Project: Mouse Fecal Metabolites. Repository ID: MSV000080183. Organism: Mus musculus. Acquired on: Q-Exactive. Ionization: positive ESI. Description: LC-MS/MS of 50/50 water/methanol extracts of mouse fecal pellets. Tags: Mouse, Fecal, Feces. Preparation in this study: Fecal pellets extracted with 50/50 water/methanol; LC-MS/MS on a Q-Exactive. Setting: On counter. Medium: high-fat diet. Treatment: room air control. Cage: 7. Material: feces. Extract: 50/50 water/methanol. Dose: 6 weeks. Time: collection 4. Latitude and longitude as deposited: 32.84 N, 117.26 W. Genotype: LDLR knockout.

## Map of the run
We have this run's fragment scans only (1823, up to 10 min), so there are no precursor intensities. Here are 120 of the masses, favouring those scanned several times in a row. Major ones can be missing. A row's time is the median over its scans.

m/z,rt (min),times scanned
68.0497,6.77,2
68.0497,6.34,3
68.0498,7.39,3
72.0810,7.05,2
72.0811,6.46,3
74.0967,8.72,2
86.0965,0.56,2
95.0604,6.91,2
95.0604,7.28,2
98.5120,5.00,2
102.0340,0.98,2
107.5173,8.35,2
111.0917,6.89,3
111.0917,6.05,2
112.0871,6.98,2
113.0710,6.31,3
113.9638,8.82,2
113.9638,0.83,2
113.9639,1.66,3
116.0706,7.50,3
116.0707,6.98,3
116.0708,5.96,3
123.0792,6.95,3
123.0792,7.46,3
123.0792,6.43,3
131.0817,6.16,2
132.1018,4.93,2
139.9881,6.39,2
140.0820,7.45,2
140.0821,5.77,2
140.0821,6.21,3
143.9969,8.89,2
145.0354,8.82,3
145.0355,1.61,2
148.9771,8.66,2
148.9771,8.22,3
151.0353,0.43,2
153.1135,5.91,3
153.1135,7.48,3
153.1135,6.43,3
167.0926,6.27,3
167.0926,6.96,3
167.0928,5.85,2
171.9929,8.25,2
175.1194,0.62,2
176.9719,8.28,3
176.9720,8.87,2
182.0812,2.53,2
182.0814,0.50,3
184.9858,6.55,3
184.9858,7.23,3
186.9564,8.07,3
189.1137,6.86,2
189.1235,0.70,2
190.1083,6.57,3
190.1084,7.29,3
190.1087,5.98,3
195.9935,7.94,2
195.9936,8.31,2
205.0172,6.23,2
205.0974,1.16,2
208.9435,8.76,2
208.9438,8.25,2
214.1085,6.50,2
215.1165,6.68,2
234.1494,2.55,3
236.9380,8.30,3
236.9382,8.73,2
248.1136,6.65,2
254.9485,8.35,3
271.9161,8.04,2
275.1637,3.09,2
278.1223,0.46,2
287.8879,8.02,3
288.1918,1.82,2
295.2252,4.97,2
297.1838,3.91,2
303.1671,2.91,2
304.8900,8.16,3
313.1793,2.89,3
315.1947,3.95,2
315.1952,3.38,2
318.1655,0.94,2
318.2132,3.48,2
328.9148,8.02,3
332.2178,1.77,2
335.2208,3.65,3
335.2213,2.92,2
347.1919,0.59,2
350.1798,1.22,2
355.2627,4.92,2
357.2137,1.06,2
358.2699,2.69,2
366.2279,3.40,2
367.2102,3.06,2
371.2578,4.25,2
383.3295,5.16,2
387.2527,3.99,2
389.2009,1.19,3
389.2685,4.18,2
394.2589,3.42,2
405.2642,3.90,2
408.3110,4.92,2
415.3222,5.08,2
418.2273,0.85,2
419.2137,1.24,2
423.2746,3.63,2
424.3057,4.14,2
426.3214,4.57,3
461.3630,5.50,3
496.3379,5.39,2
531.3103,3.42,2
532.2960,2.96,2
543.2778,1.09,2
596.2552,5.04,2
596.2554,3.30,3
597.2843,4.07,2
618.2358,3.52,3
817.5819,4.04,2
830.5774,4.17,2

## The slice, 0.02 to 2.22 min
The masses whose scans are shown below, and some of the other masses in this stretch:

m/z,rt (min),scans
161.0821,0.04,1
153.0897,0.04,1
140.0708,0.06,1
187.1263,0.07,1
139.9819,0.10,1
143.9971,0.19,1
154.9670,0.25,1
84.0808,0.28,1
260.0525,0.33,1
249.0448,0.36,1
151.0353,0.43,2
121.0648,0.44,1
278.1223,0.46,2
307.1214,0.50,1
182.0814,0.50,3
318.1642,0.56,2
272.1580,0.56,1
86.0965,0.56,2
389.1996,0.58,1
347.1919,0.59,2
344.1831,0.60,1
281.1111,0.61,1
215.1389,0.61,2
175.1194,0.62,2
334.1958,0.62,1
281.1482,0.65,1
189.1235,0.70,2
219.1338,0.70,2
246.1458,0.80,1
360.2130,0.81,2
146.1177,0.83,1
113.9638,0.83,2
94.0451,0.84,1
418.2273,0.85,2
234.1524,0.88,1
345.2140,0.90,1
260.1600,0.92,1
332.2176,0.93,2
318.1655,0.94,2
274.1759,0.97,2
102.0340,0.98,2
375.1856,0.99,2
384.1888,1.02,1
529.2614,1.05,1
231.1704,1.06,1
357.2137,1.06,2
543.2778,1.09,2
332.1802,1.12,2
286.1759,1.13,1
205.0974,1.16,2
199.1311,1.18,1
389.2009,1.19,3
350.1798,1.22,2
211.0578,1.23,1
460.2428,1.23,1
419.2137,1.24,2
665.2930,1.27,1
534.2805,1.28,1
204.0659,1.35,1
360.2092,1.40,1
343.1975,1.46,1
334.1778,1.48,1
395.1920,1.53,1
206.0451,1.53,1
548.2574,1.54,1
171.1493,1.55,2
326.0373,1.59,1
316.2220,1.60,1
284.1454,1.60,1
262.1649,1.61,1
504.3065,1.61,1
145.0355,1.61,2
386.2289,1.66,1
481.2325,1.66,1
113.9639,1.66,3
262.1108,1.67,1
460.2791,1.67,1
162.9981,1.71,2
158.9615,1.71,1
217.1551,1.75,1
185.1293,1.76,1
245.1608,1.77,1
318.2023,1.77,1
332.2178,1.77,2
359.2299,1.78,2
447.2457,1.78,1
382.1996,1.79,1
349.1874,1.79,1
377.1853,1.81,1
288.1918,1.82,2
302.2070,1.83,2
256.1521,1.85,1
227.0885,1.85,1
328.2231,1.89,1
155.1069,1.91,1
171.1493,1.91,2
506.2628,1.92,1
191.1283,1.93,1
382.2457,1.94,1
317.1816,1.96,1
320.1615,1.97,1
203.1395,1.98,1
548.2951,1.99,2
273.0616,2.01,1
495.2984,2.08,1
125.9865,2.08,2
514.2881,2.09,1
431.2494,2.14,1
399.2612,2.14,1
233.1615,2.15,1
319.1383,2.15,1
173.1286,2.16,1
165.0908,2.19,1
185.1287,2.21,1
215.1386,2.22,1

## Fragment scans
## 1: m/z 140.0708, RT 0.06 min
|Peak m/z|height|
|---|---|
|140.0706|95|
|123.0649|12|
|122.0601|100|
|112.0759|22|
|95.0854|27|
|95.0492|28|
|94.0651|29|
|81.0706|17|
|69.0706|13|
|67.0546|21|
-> Ion formula C7H10NO2+; adduct and structure open.
Peaks: 67.0546 C5H7+ loss of C2H3NO2; 69.0706 C5H9+ loss of C2HNO2; 81.0706 C6H9+ loss of CHNO2; 94.0651 C6H8N+ loss of CH2O2; 95.0492 C6H7O+ loss of CH3NO; 112.0759 C6H10NO+ loss of CO; 122.0601 C7H8NO+ loss of H2O; 140.0706 precursor

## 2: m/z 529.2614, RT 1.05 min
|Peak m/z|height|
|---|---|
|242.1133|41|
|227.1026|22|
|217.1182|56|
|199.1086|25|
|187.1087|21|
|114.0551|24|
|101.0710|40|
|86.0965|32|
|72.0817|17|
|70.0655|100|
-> Likely formula C22H36N6O9 ([M+H]+, ion C22H37N6O9+).
Peaks: 70.0655 C4H8N+; 72.0817 C4H10N+; 86.0965 C5H12N+; 101.0710 C4H9N2O+; 114.0551 C5H8NO2+; 187.1087 C8H15N2O3+; 199.1086 C9H15N2O3+; 242.1133 C10H16N3O4+

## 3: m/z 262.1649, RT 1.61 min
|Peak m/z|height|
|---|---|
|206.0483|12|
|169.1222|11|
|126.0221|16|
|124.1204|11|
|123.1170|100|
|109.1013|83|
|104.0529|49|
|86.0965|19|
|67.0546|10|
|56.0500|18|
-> Ion formula C12H24NO5+; adduct and structure open. This scan alone may not settle the call.
Peaks: 56.0500 C3H6N+; 67.0546 C5H7+ loss of C7H17NO5; 86.0965 C5H12N+ loss of C7H12O5; 109.1013 C8H13+ loss of C4H11NO5; 123.1170 C9H15+ loss of C3H9NO5; 169.1222 C10H17O2+ loss of C2H7NO3

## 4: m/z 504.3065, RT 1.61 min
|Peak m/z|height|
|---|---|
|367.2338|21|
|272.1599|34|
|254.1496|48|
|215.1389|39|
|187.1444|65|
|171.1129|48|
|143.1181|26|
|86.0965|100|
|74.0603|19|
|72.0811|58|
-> Likely formula C22H41N5O8 ([M+H]+, ion C22H42N5O8+). This scan alone may not settle the call.
Peaks: 72.0811 C4H10N+; 74.0603 C3H8NO+; 86.0965 C5H12N+; 143.1181 C7H15N2O+; 171.1129 C8H15N2O2+; 187.1444 C9H19N2O2+; 215.1389 C10H19N2O3+; 254.1496 C12H20N3O3+; 272.1599 C12H22N3O4+

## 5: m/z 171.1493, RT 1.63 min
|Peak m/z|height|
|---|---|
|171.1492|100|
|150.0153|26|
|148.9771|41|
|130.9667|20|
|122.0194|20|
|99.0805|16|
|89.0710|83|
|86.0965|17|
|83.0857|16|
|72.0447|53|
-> [M+H]+ of C9H18N2O; best candidate, uncertain: 3-Cyclohexyl-1,1-dimethylurea, CN(C)C(=O)NC1CCCCC1.
Peaks: 72.0447 C3H6NO+ loss of C6H13N; 83.0857 C6H11+ loss of C3H8N2O; 86.0965 C5H12N+ loss of C4H7NO; 89.0710 C3H9N2O+ loss of C6H10; 99.0805 C6H11O+ loss of C3H8N2; 171.1492 precursor
Chance of each structure for C9H18N2O [M+H]+: 0.59 3-Cyclohexyl-1,1-dimethylurea, CN(C)C(=O)NC1CCCCC1; 0.41 none of these

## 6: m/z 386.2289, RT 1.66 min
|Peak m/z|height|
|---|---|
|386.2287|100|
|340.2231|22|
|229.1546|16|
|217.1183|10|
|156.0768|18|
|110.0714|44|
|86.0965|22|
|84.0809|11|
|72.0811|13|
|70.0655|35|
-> Likely formula C18H31N3O6 ([M+H]+, ion C18H32N3O6+).
Peaks: 70.0655 C4H8N+; 72.0811 C4H10N+; 84.0809 C5H10N+; 86.0965 C5H12N+; 110.0714 C5H8N3+; 156.0768 C6H10N3O2+; 217.1183 C9H17N2O4+ loss of C9H15NO2; 229.1546 C11H21N2O3+ loss of C7H11NO3; 340.2231 C17H30N3O4+ loss of CH2O2; 386.2287 precursor

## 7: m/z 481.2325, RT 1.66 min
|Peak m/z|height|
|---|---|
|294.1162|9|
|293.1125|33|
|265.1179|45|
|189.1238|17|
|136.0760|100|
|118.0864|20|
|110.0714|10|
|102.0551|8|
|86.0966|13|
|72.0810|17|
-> Likely formula C22H32N4O8 ([M+H]+, ion C22H33N4O8+).
Peaks: 72.0810 C4H10N+; 86.0966 C5H12N+; 102.0551 C4H8NO2+; 110.0714 C5H8N3+; 118.0864 C5H12NO2+; 136.0760 C8H10NO+; 189.1238 C8H17N2O3+; 265.1179 C13H17N2O4+; 293.1125 C14H17N2O5+ loss of C8H16N2O3
Chance of each structure for C22H32N4O8 [M+H]+: 0.21 CC(NC(=O)C(CCC(=O)O)NC(=O)C(N)Cc1ccc(O)cc1)C(=O)NC(C(=O)O)C(C)C (in silico); 0.79 none of these

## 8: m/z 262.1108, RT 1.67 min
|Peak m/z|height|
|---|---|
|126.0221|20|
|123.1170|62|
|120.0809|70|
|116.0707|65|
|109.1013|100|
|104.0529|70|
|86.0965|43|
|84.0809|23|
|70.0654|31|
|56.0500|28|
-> Ion formula C11H20NO4S+; adduct and structure open. This scan alone may not settle the call.
Peaks: 56.0500 C3H6N+; 70.0654 C4H8N+ loss of C7H12O4S; 84.0809 C5H10N+ loss of C6H10O4S; 86.0965 C5H12N+ loss of C6H8O4S; 104.0529 C4H10NS+ loss of C7H10O4; 109.1013 C8H13+ loss of C3H7NO4S; 116.0707 C5H10NO2+ loss of C6H10O2S; 120.0809 C8H10N+; 123.1170 C9H15+ loss of C2H5NO4S; 126.0221 C2H8NO3S+ loss of C9H12O

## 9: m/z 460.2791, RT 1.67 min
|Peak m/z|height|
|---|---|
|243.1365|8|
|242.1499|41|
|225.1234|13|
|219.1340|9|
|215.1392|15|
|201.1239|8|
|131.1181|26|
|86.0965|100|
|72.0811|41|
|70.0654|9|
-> Likely formula C20H37N5O7 ([M+H]+, ion C20H38N5O7+). This scan alone may not settle the call.
Peaks: 70.0654 C4H8N+; 72.0811 C4H10N+; 86.0965 C5H12N+; 131.1181 C6H15N2O+; 201.1239 C9H17N2O3+; 215.1392 C10H19N2O3+; 219.1340 C9H19N2O4+; 225.1234 C11H17N2O3+; 242.1499 C11H20N3O3+

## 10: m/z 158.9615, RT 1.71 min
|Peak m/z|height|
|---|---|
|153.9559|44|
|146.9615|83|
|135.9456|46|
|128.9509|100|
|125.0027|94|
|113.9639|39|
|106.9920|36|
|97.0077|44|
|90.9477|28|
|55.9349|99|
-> Reads as salt cluster ion.

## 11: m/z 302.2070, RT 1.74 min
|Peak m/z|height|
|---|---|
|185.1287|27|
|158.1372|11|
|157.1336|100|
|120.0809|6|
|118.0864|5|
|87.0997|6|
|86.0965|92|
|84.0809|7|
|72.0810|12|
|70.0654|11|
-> Tentatively Ala-Ile-Val, CCC(C)C(NC(=O)C(C)N)C(=O)NC(C(=O)O)C(C)C or a related isomer (C14H27N3O4, [M+H]+).
Peaks: 70.0654 C4H8N+; 72.0810 C4H10N+; 84.0809 C5H10N+; 86.0965 C5H12N+; 118.0864 C5H12NO2+ loss of C9H16N2O2; 120.0809 C8H10N+; 157.1336 C8H17N2O+ loss of C6H11NO3; 185.1287 C9H17N2O2+ loss of C5H11NO2

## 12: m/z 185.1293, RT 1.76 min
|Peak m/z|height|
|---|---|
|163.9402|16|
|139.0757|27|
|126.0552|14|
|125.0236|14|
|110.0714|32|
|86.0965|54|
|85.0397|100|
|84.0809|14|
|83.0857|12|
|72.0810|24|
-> Best ion formula, uncertain: C9H17N2O2+. This scan alone may not settle the call.
Peaks: 72.0810 C4H10N+ loss of C5H7NO2; 83.0857 C6H11+ loss of C3H6N2O2; 84.0809 C5H10N+ loss of C4H7NO2; 85.0397 C3H5N2O+ loss of C6H12O; 86.0965 C5H12N+ loss of C4H5NO2; 126.0552 C6H8NO2+ loss of C3H9N; 139.0757 C8H11O2+ loss of CH6N2

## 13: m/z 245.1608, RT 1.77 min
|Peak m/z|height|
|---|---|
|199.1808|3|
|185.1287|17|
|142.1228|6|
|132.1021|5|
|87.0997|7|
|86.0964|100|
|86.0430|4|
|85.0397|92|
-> Tentative formulas, best first: C10H21N4O3+, score 0.61. Top candidate: [M+H]+ of C10H20N4O3. Under C10H21N4O3+: assigned product ions: 185.1287 C9H17N2O2+, 142.1228 C8H16NO+, 132.1021 C6H14NO2+, 86.0964 C5H12N+, 85.0397 C3H5N2O+. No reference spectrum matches.

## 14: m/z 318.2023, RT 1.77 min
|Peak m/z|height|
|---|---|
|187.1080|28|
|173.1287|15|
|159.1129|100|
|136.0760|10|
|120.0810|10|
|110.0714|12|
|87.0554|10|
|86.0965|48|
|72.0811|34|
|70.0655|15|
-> Likely formula C14H27N3O5 ([M+H]+, ion C14H28N3O5+). Likely class: Carboxylic acids and derivatives.
Peaks: 70.0655 C4H8N+; 72.0811 C4H10N+; 86.0965 C5H12N+; 87.0554 C3H7N2O+; 110.0714 C5H8N3+; 120.0810 C8H10N+; 136.0760 C8H10NO+; 159.1129 C7H15N2O2+ loss of C7H13NO3; 173.1287 C8H17N2O2+ loss of C6H11NO3; 187.1080 C8H15N2O3+ loss of C6H13NO2
Chance of each structure for C14H27N3O5 [M+H]+: 0.20 Ser-Val-Ile, CCC(C)C(NC(=O)C(NC(=O)C(N)CO)C(C)C)C(=O)O; 0.15 Ser-Val-Leu, CC(C)CC(NC(=O)C(NC(=O)C(N)CO)C(C)C)C(=O)O; 0.07 Ser-Leu-Val, CC(C)CC(NC(=O)C(N)CO)C(=O)NC(C(=O)O)C(C)C; 0.58 none of these

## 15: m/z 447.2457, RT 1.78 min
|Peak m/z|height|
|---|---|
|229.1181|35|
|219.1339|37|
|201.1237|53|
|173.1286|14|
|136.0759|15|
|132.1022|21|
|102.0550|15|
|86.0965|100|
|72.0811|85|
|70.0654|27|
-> Likely formula C19H34N4O8 ([M+H]+, ion C19H35N4O8+). This scan alone may not settle the call.
Peaks: 70.0654 C4H8N+; 72.0811 C4H10N+; 86.0965 C5H12N+; 102.0550 C4H8NO2+; 132.1022 C6H14NO2+; 136.0759 C8H10NO+; 173.1286 C8H17N2O2+; 201.1237 C9H17N2O3+; 219.1339 C9H19N2O4+; 229.1181 C10H17N2O4+

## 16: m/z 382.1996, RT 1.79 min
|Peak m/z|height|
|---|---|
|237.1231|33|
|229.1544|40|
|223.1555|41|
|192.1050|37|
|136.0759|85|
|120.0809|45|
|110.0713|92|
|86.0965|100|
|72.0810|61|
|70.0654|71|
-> Tentatively Tyr-Thr-Val, CC(C)C(NC(=O)C(NC(=O)C(N)Cc1ccc(O)cc1)C(C)O)C(=O)O or a related isomer (C18H27N3O6, [M+H]+).
Peaks: 70.0654 C4H8N+; 72.0810 C4H10N+; 86.0965 C5H12N+; 110.0713 C5H8N3+; 120.0809 C8H10N+; 136.0759 C8H10NO+; 223.1555 C10H23O5+ loss of C8H5N3O; 229.1544 C11H21N2O3+ loss of C7H7NO3; 237.1231 C12H17N2O3+ loss of C6H11NO3
Chance of each structure for C18H27N3O6 [M+H]+: 0.41 Tyr-Thr-Val, CC(C)C(NC(=O)C(NC(=O)C(N)Cc1ccc(O)cc1)C(C)O)C(=O)O; 0.59 none of these

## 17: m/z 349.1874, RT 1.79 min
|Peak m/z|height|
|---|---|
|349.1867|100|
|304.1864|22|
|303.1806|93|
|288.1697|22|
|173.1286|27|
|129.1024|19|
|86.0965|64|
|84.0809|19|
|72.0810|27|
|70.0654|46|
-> Best ion formula, uncertain: C17H25N4O4+. This ion alone may not settle the call.
Peaks: 70.0654 C4H8N+; 72.0810 C4H10N+; 84.0809 C5H10N+; 86.0965 C5H12N+; 129.1024 C6H13N2O+; 173.1286 C8H17N2O2+ loss of C9H8N2O2; 288.1697 C16H22N3O2+ loss of CH3NO2; 303.1806 C16H23N4O2+ loss of CH2O2; 349.1867 precursor

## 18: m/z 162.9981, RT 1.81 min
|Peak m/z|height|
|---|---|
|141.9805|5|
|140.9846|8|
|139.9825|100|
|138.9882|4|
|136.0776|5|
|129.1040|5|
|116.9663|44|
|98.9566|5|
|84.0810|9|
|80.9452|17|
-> Reads as inorganic or metal-containing ion.

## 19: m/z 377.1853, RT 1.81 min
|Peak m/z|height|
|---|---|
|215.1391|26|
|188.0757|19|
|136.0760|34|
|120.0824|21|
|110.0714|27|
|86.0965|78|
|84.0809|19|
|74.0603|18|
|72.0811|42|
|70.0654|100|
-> Tentatively Ile-Asn-Met, CCC(C)C(N)C(=O)NC(CC(N)=O)C(=O)NC(CCSC)C(=O)O or a related isomer (C15H28N4O5S, [M+H]+). This scan alone may not settle the call.
Peaks: 70.0654 C4H8N+; 72.0811 C4H10N+; 74.0603 C3H8NO+; 84.0809 C5H10N+; 86.0965 C5H12N+; 110.0714 C5H8N3+; 136.0760 C8H10NO+; 215.1391 C10H19N2O3+ loss of C5H10N2O2S

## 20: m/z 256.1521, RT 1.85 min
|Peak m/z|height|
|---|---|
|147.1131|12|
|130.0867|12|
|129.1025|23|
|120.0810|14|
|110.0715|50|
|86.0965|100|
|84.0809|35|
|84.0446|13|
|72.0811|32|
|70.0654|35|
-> Likely formula C11H23NO4 ([M+Na]+, ion C11H23NNaO4+). This ion alone may not settle the call.
Peaks: 70.0654 C4H8N+ loss of C7H15NaO4; 72.0811 C4H10N+ loss of C7H13NaO4; 84.0446 C4H6NO+; 84.0809 C5H10N+ loss of C6H13NaO4; 86.0965 C5H12N+ loss of C6H11NaO4; 120.0810 C8H10N+; 130.0867 C6H12NO2+ loss of C5H11NaO2

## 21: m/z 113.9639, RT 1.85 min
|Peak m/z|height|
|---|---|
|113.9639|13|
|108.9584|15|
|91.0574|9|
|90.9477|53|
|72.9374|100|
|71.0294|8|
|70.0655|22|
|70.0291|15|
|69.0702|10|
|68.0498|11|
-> Reads as iron adduct ion (FeC2H4NO+).

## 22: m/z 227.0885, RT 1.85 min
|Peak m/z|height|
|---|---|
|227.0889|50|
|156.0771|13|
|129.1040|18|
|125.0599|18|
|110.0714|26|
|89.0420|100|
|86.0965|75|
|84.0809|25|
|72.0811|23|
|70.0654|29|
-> By mass alone: 84.0809 C5H10N+. Possible markers: 84.0809 (lysine or pipecolate immonium). Tentative formulas, best first: C7H19N2O2S2+, score 0.21. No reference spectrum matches.

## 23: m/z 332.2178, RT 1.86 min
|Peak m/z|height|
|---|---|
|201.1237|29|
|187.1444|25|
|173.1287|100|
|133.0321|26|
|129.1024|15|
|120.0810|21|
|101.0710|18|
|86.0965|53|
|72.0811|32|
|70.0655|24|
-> Likely formula C15H29N3O5 ([M+H]+, ion C15H30N3O5+).
Peaks: 70.0655 C4H8N+; 72.0811 C4H10N+; 86.0965 C5H12N+; 101.0710 C4H9N2O+; 120.0810 C8H10N+; 129.1024 C6H13N2O+; 173.1287 C8H17N2O2+ loss of C7H13NO3; 187.1444 C9H19N2O2+ loss of C6H11NO3; 201.1237 C9H17N2O3+ loss of C6H13NO2
Chance of each structure for C15H29N3O5 [M+H]+: 0.20 Thr-Val-Leu, CC(C)CC(NC(=O)C(NC(=O)C(N)C(C)O)C(C)C)C(=O)O; 0.14 Thr-Val-Ile, CCC(C)C(NC(=O)C(NC(=O)C(N)C(C)O)C(C)C)C(=O)O; 0.66 none of these

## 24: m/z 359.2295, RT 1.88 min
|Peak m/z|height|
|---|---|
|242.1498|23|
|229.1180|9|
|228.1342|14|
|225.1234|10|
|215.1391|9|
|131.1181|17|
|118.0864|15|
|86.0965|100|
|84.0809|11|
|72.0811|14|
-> Tentatively Ile-Gln-Val, CCC(C)C(N)C(=O)NC(CCC(N)=O)C(=O)NC(C(=O)O)C(C)C or a related isomer (C16H30N4O5, [M+H]+).
Peaks: 72.0811 C4H10N+; 84.0809 C5H10N+; 86.0965 C5H12N+; 118.0864 C5H12NO2+; 131.1181 C6H15N2O+; 215.1391 C10H19N2O3+ loss of C6H12N2O2; 225.1234 C11H17N2O3+ loss of C5H14N2O2; 228.1342 C10H18N3O3+ loss of C6H13NO2; 229.1180 C10H17N2O4+ loss of C6H14N2O; 242.1498 C11H20N3O3+ loss of C5H11NO2
Chance of each structure for C16H30N4O5 [M+H]+: 0.38 Ile-Gln-Val, CCC(C)C(N)C(=O)NC(CCC(N)=O)C(=O)NC(C(=O)O)C(C)C; 0.11 Leu-Gln-Val, CC(C)CC(N)C(=O)NC(CCC(N)=O)C(=O)NC(C(=O)O)C(C)C; 0.51 none of these

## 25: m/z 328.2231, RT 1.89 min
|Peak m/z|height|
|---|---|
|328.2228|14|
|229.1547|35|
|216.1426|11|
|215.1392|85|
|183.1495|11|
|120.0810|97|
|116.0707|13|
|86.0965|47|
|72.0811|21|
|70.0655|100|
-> Likely formula C16H29N3O4 ([M+H]+, ion C16H30N3O4+).
Peaks: 70.0655 C4H8N+; 72.0811 C4H10N+; 86.0965 C5H12N+; 116.0707 C5H10NO2+; 120.0810 C8H10N+; 183.1495 C10H19N2O+ loss of C6H11NO3; 215.1392 C10H19N2O3+ loss of C6H11NO; 229.1547 C11H21N2O3+ loss of C5H9NO; 328.2228 precursor
Chance of each structure for C16H29N3O4 [M+H]+: 0.09 Ile-Val-Pro, CCC(C)C(N)C(=O)NC(C(=O)N1CCCC1C(=O)O)C(C)C; 0.07 Ile-Pro-Val, CCC(C)C(N)C(=O)N1CCCC1C(=O)NC(C(=O)O)C(C)C; 0.03 Val-Ile-Pro, CCC(C)C(NC(=O)C(N)C(C)C)C(=O)N1CCCC1C(=O)O; 0.81 none of these

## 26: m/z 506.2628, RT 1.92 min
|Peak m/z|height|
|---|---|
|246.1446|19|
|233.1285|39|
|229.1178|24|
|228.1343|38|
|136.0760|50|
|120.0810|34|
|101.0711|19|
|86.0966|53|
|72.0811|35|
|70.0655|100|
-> Likely formula C24H35N5O7 ([M+H]+, ion C24H36N5O7+).
Peaks: 70.0655 C4H8N+; 72.0811 C4H10N+; 86.0966 C5H12N+; 101.0711 C4H9N2O+; 120.0810 C8H10N+; 136.0760 C8H10NO+; 228.1343 C10H18N3O3+; 229.1178 C10H17N2O4+; 233.1285 C13H17N2O2+; 246.1446 C10H20N3O4+
Chance of each structure for C24H35N5O7 [M+H]+: 0.22 CC(C)C(NC(=O)C(CCC(N)=O)NC(=O)C(Cc1ccc(O)cc1)NC(=O)C1CCCN1)C(=O)O (in silico); 0.78 none of these

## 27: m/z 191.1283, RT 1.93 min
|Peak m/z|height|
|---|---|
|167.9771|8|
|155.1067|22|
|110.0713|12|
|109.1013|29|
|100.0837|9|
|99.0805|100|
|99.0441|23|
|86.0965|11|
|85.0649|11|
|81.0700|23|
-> Mass differences fit 2 H2O to 155.1067. By mass alone: 86.0965 C5H12N+. No confident formula. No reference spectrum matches.

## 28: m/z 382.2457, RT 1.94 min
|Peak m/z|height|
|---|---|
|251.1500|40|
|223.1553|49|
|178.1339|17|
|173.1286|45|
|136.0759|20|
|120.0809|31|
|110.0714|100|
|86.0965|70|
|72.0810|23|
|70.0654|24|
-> Tentatively CCC(C)C(NC(=O)C(Cc1cnc[nH]1)NC(=O)C(N)CC(C)C)C(=O)O or a related isomer (C18H31N5O4, [M+H]+).
Peaks: 70.0654 C4H8N+; 72.0810 C4H10N+; 86.0965 C5H12N+; 110.0714 C5H8N3+; 120.0809 C8H10N+; 136.0759 C8H10NO+; 173.1286 C8H17N2O2+; 178.1339 C10H16N3+; 223.1553 C11H19N4O+ loss of C7H13NO3; 251.1500 C12H19N4O2+ loss of C6H13NO2

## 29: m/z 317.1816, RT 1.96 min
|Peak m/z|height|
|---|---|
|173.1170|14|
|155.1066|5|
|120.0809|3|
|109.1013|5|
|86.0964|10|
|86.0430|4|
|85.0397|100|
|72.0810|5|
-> Best ion formula, uncertain: C13H25N4O5+. The call may need more than this one scan.
Peaks: 72.0810 C4H10N+; 85.0397 C3H5N2O+; 86.0964 C5H12N+; 109.1013 C8H13+; 155.1066 C9H15O2+ loss of C4H10N4O3; 173.1170 C9H17O3+ loss of C4H8N4O2
Chance of each structure for C13H24N4O5 [M+H]+: 0.08 Ala-Asn-Leu, CC(C)CC(NC(=O)C(CC(N)=O)NC(=O)C(C)N)C(=O)O; 0.04 Ala-Asn-Ile, CCC(C)C(NC(=O)C(CC(N)=O)NC(=O)C(C)N)C(=O)O; 0.88 none of these

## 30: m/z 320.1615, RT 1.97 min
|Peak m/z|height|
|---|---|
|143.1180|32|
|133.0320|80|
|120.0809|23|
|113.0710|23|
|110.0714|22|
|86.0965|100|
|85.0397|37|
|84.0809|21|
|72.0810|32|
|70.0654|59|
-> Best ion formula, uncertain: C13H26N3O4S+.
Peaks: 70.0654 C4H8N+; 72.0810 C4H10N+; 84.0809 C5H10N+; 85.0397 C3H5N2O+; 86.0965 C5H12N+; 110.0714 C5H8N3+; 113.0710 C5H9N2O+; 120.0809 C8H10N+; 133.0320 C5H9O2S+ loss of C8H17N3O2; 143.1180 C7H15N2O+ loss of C6H11NO3S

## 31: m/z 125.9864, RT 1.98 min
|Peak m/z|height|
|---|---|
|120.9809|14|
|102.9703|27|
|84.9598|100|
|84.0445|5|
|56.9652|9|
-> Reads as calcium adduct ion (CaC3H4NO2+).

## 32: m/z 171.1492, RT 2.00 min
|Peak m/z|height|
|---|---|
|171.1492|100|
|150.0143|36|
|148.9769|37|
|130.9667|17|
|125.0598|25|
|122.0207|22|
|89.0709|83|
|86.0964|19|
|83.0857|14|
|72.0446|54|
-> [M+H]+ of C9H18N2O; best candidate, uncertain: 3-Cyclohexyl-1,1-dimethylurea, CN(C)C(=O)NC1CCCCC1.
Peaks: 72.0446 C3H6NO+ loss of C6H13N; 83.0857 C6H11+ loss of C3H8N2O; 86.0964 C5H12N+ loss of C4H7NO; 89.0709 C3H9N2O+ loss of C6H10; 171.1492 precursor
Chance of each structure for C9H18N2O [M+H]+: 0.60 3-Cyclohexyl-1,1-dimethylurea, CN(C)C(=O)NC1CCCCC1; 0.40 none of these

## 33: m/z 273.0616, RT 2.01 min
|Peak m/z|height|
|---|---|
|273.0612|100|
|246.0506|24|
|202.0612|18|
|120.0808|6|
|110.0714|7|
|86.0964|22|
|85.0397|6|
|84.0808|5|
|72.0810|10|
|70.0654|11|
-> Reads as metal adduct ion.

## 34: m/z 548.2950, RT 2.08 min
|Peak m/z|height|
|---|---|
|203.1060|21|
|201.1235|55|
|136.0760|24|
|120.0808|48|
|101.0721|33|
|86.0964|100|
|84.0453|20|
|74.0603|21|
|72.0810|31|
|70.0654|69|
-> Likely formula C23H41N5O10 ([M+H]+, ion C23H42N5O10+).
Peaks: 70.0654 C4H8N+; 72.0810 C4H10N+; 74.0603 C3H8NO+; 84.0453 C4H6NO+; 86.0964 C5H12N+; 101.0721 C4H9N2O+; 120.0808 C8H10N+; 136.0760 C8H10NO+; 201.1235 C9H17N2O3+; 203.1060 C13H15O2+

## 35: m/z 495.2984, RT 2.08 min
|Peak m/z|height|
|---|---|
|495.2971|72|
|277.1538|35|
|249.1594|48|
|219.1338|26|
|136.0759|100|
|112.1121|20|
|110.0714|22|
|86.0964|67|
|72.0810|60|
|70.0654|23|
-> Likely formula C28H38N4O4 ([M+H]+, ion C28H39N4O4+). This scan alone may not settle the call.
Peaks: 70.0654 C4H8N+; 72.0810 C4H10N+; 86.0964 C5H12N+; 110.0714 C5H8N3+; 112.1121 C7H14N+; 136.0759 C8H10NO+; 219.1338 C9H19N2O4+; 249.1594 C14H21N2O2+; 277.1538 C15H21N2O3+; 495.2971 precursor
Chance of each structure for C28H38N4O4 [M+H]+: 0.12 O=C1CC2NCCCNCCCCN(CCCN1)C(=O)CCc1ccc(O)c(c1)Oc1ccc2cc1 (in silico); 0.88 none of these

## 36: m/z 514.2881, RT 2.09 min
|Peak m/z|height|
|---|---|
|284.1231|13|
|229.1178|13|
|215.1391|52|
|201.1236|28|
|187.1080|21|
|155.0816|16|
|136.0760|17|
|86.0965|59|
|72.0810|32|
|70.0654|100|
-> Likely formula C23H39N5O8 ([M+H]+, ion C23H40N5O8+). Likely class: Polypeptides. This scan alone may not settle the call.
Peaks: 70.0654 C4H8N+; 72.0810 C4H10N+; 86.0965 C5H12N+; 136.0760 C8H10NO+; 155.0816 C7H11N2O2+; 187.1080 C8H15N2O3+; 201.1236 C9H17N2O3+; 215.1391 C10H19N2O3+; 229.1178 C10H17N2O4+; 284.1231 C12H18N3O5+

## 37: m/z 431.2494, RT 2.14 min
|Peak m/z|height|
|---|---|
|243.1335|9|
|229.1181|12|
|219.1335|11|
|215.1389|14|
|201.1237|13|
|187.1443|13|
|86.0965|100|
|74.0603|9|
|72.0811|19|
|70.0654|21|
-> Tentatively CCC(C)C(N)C(=O)NC(C)C(=O)NC(C(=O)NC(CCC(=O)O)C(=O)O)C(C)C or a related isomer (C19H34N4O7, [M+H]+).
Peaks: 70.0654 C4H8N+; 72.0811 C4H10N+; 74.0603 C3H8NO+; 86.0965 C5H12N+; 187.1443 C9H19N2O2+; 201.1237 C9H17N2O3+; 215.1389 C10H19N2O3+; 219.1335 C9H19N2O4+; 229.1181 C10H17N2O4+; 243.1335 C11H19N2O4+ loss of C8H16N2O3

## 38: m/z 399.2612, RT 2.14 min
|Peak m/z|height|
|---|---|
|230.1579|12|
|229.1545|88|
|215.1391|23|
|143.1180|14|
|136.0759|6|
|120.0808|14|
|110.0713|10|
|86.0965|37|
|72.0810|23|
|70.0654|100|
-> Tentatively CCC(C)C(NC(=O)C1CCCN1C(=O)C(NC(=O)C(C)N)C(C)C)C(=O)O or a related isomer (C19H34N4O5, [M+H]+).
Peaks: 70.0654 C4H8N+; 72.0810 C4H10N+; 86.0965 C5H12N+; 110.0713 C5H8N3+; 120.0808 C8H10N+; 136.0759 C8H10NO+; 143.1180 C7H15N2O+; 215.1391 C10H19N2O3+ loss of C9H16N2O2; 229.1545 C11H21N2O3+ loss of C8H14N2O2
Chance of each structure for C19H34N4O5 [M+H]+: 0.12 CCC(C)C(NC(=O)C1CCCN1C(=O)C(NC(=O)C(C)N)C(C)C)C(=O)O; 0.04 CCC(C)C(NC(=O)C1CCCN1C(=O)C(C)NC(=O)C(N)C(C)C)C(=O)O (in silico); 0.84 none of these

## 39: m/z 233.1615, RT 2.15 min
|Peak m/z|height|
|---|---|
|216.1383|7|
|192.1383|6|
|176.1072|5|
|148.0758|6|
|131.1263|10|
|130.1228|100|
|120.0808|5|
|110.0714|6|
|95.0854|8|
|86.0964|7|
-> By mass alone: 95.0854 C7H11+, 86.0964 C5H12N+. Tentative formulas, best first: C9H21N4O3+, score 0.45. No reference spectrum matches.

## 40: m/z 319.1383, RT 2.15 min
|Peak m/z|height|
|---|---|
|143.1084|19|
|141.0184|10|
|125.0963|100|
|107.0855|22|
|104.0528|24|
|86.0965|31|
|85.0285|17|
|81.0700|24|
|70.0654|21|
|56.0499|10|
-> By mass alone: 107.0855 C8H11+, 86.0965 C5H12N+, 85.0285 C4H5O2+, 81.0700 C6H9+, 70.0654 C4H8N+, 56.0499 C3H6N+. Possible markers: 86.0965 (leucine or isoleucine immonium), 70.0654 (proline immonium). No confident formula. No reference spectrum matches.

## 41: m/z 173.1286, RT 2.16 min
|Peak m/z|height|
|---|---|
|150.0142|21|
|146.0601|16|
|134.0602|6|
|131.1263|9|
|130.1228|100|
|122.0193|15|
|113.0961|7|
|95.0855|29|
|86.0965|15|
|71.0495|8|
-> Likely formula C8H16N2O2 ([M+H]+, ion C8H17N2O2+).
Peaks: 71.0495 C4H7O+ loss of C4H10N2O; 86.0965 C5H12N+ loss of C3H5NO2; 95.0855 C7H11+ loss of CH6N2O2; 113.0961 C7H13O+ loss of CH4N2O; 130.1228 C7H16NO+ loss of HNCO
Chance of each structure for C8H16N2O2 [M+H]+: 0.34 N-carbamoylheptanamide, CCCCCCC(=O)NC(N)=O; 0.66 none of these

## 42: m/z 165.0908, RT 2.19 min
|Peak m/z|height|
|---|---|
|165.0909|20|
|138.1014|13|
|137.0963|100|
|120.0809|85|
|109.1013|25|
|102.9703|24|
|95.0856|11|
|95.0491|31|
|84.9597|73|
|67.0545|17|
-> Mass differences fit CO to 137.0963. By mass alone: 120.0809 C8H10N+, 109.1013 C8H13+, 95.0856 C7H11+, 67.0545 C5H7+. Possible markers: 120.0809 (phenylalanine immonium). No confident formula. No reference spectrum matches.

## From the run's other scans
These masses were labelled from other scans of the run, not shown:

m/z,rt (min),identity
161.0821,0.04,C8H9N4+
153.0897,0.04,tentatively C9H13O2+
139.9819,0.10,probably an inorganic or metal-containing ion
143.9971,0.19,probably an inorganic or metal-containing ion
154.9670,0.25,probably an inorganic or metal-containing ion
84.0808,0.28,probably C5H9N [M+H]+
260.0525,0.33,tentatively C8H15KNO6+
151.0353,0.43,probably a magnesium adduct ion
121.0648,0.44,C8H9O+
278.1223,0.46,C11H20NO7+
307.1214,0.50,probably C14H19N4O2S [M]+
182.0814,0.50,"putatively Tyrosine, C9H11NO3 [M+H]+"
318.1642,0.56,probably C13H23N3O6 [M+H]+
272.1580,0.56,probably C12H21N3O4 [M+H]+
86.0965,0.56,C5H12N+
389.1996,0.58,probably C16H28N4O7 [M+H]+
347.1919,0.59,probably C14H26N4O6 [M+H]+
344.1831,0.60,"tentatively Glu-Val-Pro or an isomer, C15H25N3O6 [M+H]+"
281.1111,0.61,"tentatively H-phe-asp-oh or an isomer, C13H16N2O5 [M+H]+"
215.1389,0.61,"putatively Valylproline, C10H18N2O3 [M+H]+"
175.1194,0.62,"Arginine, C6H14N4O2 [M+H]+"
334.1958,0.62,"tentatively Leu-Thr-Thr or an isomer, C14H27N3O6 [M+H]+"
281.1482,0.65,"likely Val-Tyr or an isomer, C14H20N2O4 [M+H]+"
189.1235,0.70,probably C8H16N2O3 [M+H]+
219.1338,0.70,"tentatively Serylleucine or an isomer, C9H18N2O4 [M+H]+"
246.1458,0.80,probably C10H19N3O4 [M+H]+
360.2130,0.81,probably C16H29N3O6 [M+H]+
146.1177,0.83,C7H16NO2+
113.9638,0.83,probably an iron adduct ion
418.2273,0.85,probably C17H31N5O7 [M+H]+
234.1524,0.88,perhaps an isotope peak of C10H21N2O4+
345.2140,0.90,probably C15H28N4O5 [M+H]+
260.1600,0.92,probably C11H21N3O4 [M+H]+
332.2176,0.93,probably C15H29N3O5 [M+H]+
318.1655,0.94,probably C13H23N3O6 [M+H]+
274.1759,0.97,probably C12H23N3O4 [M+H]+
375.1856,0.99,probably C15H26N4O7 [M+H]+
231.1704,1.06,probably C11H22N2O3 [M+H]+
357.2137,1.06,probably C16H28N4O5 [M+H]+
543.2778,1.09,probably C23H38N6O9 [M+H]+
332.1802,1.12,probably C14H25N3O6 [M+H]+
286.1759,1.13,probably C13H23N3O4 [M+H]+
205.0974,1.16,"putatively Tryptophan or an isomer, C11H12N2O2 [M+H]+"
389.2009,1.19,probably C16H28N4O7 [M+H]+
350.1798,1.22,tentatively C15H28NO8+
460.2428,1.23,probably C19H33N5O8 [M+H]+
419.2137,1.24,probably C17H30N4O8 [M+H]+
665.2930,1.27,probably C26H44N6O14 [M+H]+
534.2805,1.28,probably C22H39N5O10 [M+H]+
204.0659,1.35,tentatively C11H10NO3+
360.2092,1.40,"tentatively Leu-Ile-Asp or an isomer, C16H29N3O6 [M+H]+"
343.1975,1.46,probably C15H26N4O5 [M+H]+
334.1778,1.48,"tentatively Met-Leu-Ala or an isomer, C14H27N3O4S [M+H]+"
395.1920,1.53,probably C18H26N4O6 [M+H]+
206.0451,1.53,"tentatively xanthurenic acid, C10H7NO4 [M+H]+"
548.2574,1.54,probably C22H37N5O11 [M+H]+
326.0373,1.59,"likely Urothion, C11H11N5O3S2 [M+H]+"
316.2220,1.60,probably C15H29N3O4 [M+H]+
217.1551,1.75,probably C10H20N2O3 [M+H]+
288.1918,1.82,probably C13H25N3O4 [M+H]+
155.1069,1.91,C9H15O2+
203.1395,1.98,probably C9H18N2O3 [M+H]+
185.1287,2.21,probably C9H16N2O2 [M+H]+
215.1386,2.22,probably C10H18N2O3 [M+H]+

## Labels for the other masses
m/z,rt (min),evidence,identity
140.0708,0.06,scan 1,C7H10NO2+
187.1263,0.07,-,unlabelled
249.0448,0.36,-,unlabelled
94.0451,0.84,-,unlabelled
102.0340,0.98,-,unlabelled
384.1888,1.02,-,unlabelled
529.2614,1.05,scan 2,probably C22H36N6O9 [M+H]+
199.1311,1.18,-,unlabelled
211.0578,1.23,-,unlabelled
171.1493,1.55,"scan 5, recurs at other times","tentatively 3-Cyclohexyl-1,1-dimethylurea, C9H18N2O [M+H]+ (perhaps background, or a peak's tail)"
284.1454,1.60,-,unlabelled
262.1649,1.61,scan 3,probably C12H24NO5+
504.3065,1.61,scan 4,probably C22H41N5O8 [M+H]+
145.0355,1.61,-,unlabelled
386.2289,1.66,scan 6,probably C18H31N3O6 [M+H]+
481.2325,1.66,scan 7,probably C22H32N4O8 [M+H]+
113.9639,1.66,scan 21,probably an iron adduct ion
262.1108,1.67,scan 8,probably C11H20NO4S+
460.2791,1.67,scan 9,probably C20H37N5O7 [M+H]+
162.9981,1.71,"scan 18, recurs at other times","probably an inorganic or metal-containing ion (perhaps background, or a peak's tail)"
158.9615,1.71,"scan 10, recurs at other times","probably a salt cluster ion (perhaps background, or a peak's tail)"
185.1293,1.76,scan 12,tentatively C9H17N2O2+
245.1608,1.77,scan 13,unlabelled
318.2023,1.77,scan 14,probably C14H27N3O5 [M+H]+
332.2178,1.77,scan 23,probably C15H29N3O5 [M+H]+
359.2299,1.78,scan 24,"tentatively Ile-Gln-Val or an isomer, C16H30N4O5 [M+H]+"
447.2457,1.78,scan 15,probably C19H34N4O8 [M+H]+
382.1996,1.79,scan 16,"tentatively Tyr-Thr-Val or an isomer, C18H27N3O6 [M+H]+"
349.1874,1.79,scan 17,tentatively C17H25N4O4+
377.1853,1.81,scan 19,"tentatively Ile-Asn-Met or an isomer, C15H28N4O5S [M+H]+"
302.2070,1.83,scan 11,"tentatively Ala-Ile-Val or an isomer, C14H27N3O4 [M+H]+"
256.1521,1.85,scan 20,probably C11H23NO4 [M+Na]+
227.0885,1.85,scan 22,unlabelled
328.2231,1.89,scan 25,probably C16H29N3O4 [M+H]+
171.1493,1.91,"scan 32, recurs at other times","tentatively 3-Cyclohexyl-1,1-dimethylurea, C9H18N2O [M+H]+ (perhaps background, or a peak's tail)"
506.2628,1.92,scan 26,probably C24H35N5O7 [M+H]+
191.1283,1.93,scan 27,unlabelled
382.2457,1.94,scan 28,"tentatively CCC(C)C(NC(=O)C(Cc1cnc[nH]1)NC(=O)C(N)CC(C)C)C(=O)O or an isomer, C18H31N5O4 [M+H]+"
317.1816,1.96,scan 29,tentatively C13H25N4O5+
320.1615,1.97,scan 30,tentatively C13H26N3O4S+
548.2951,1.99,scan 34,probably C23H41N5O10 [M+H]+
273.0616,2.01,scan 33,probably a metal adduct ion
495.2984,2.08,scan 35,probably C28H38N4O4 [M+H]+
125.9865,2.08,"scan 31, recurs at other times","probably a calcium adduct ion (perhaps background, or a peak's tail)"
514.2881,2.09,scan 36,probably C23H39N5O8 [M+H]+
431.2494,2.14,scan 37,"tentatively CCC(C)C(N)C(=O)NC(C)C(=O)NC(C(=O)NC(CCC(=O)O)C(=O)O)C(C)C or an isomer, C19H34N4O7 [M+H]+"
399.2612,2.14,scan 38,"tentatively CCC(C)C(NC(=O)C1CCCN1C(=O)C(NC(=O)C(C)N)C(C)C)C(=O)O or an isomer, C19H34N4O5 [M+H]+"
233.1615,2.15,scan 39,unlabelled
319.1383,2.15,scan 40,unlabelled
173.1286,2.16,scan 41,probably C8H16N2O2 [M+H]+
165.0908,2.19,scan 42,unlabelled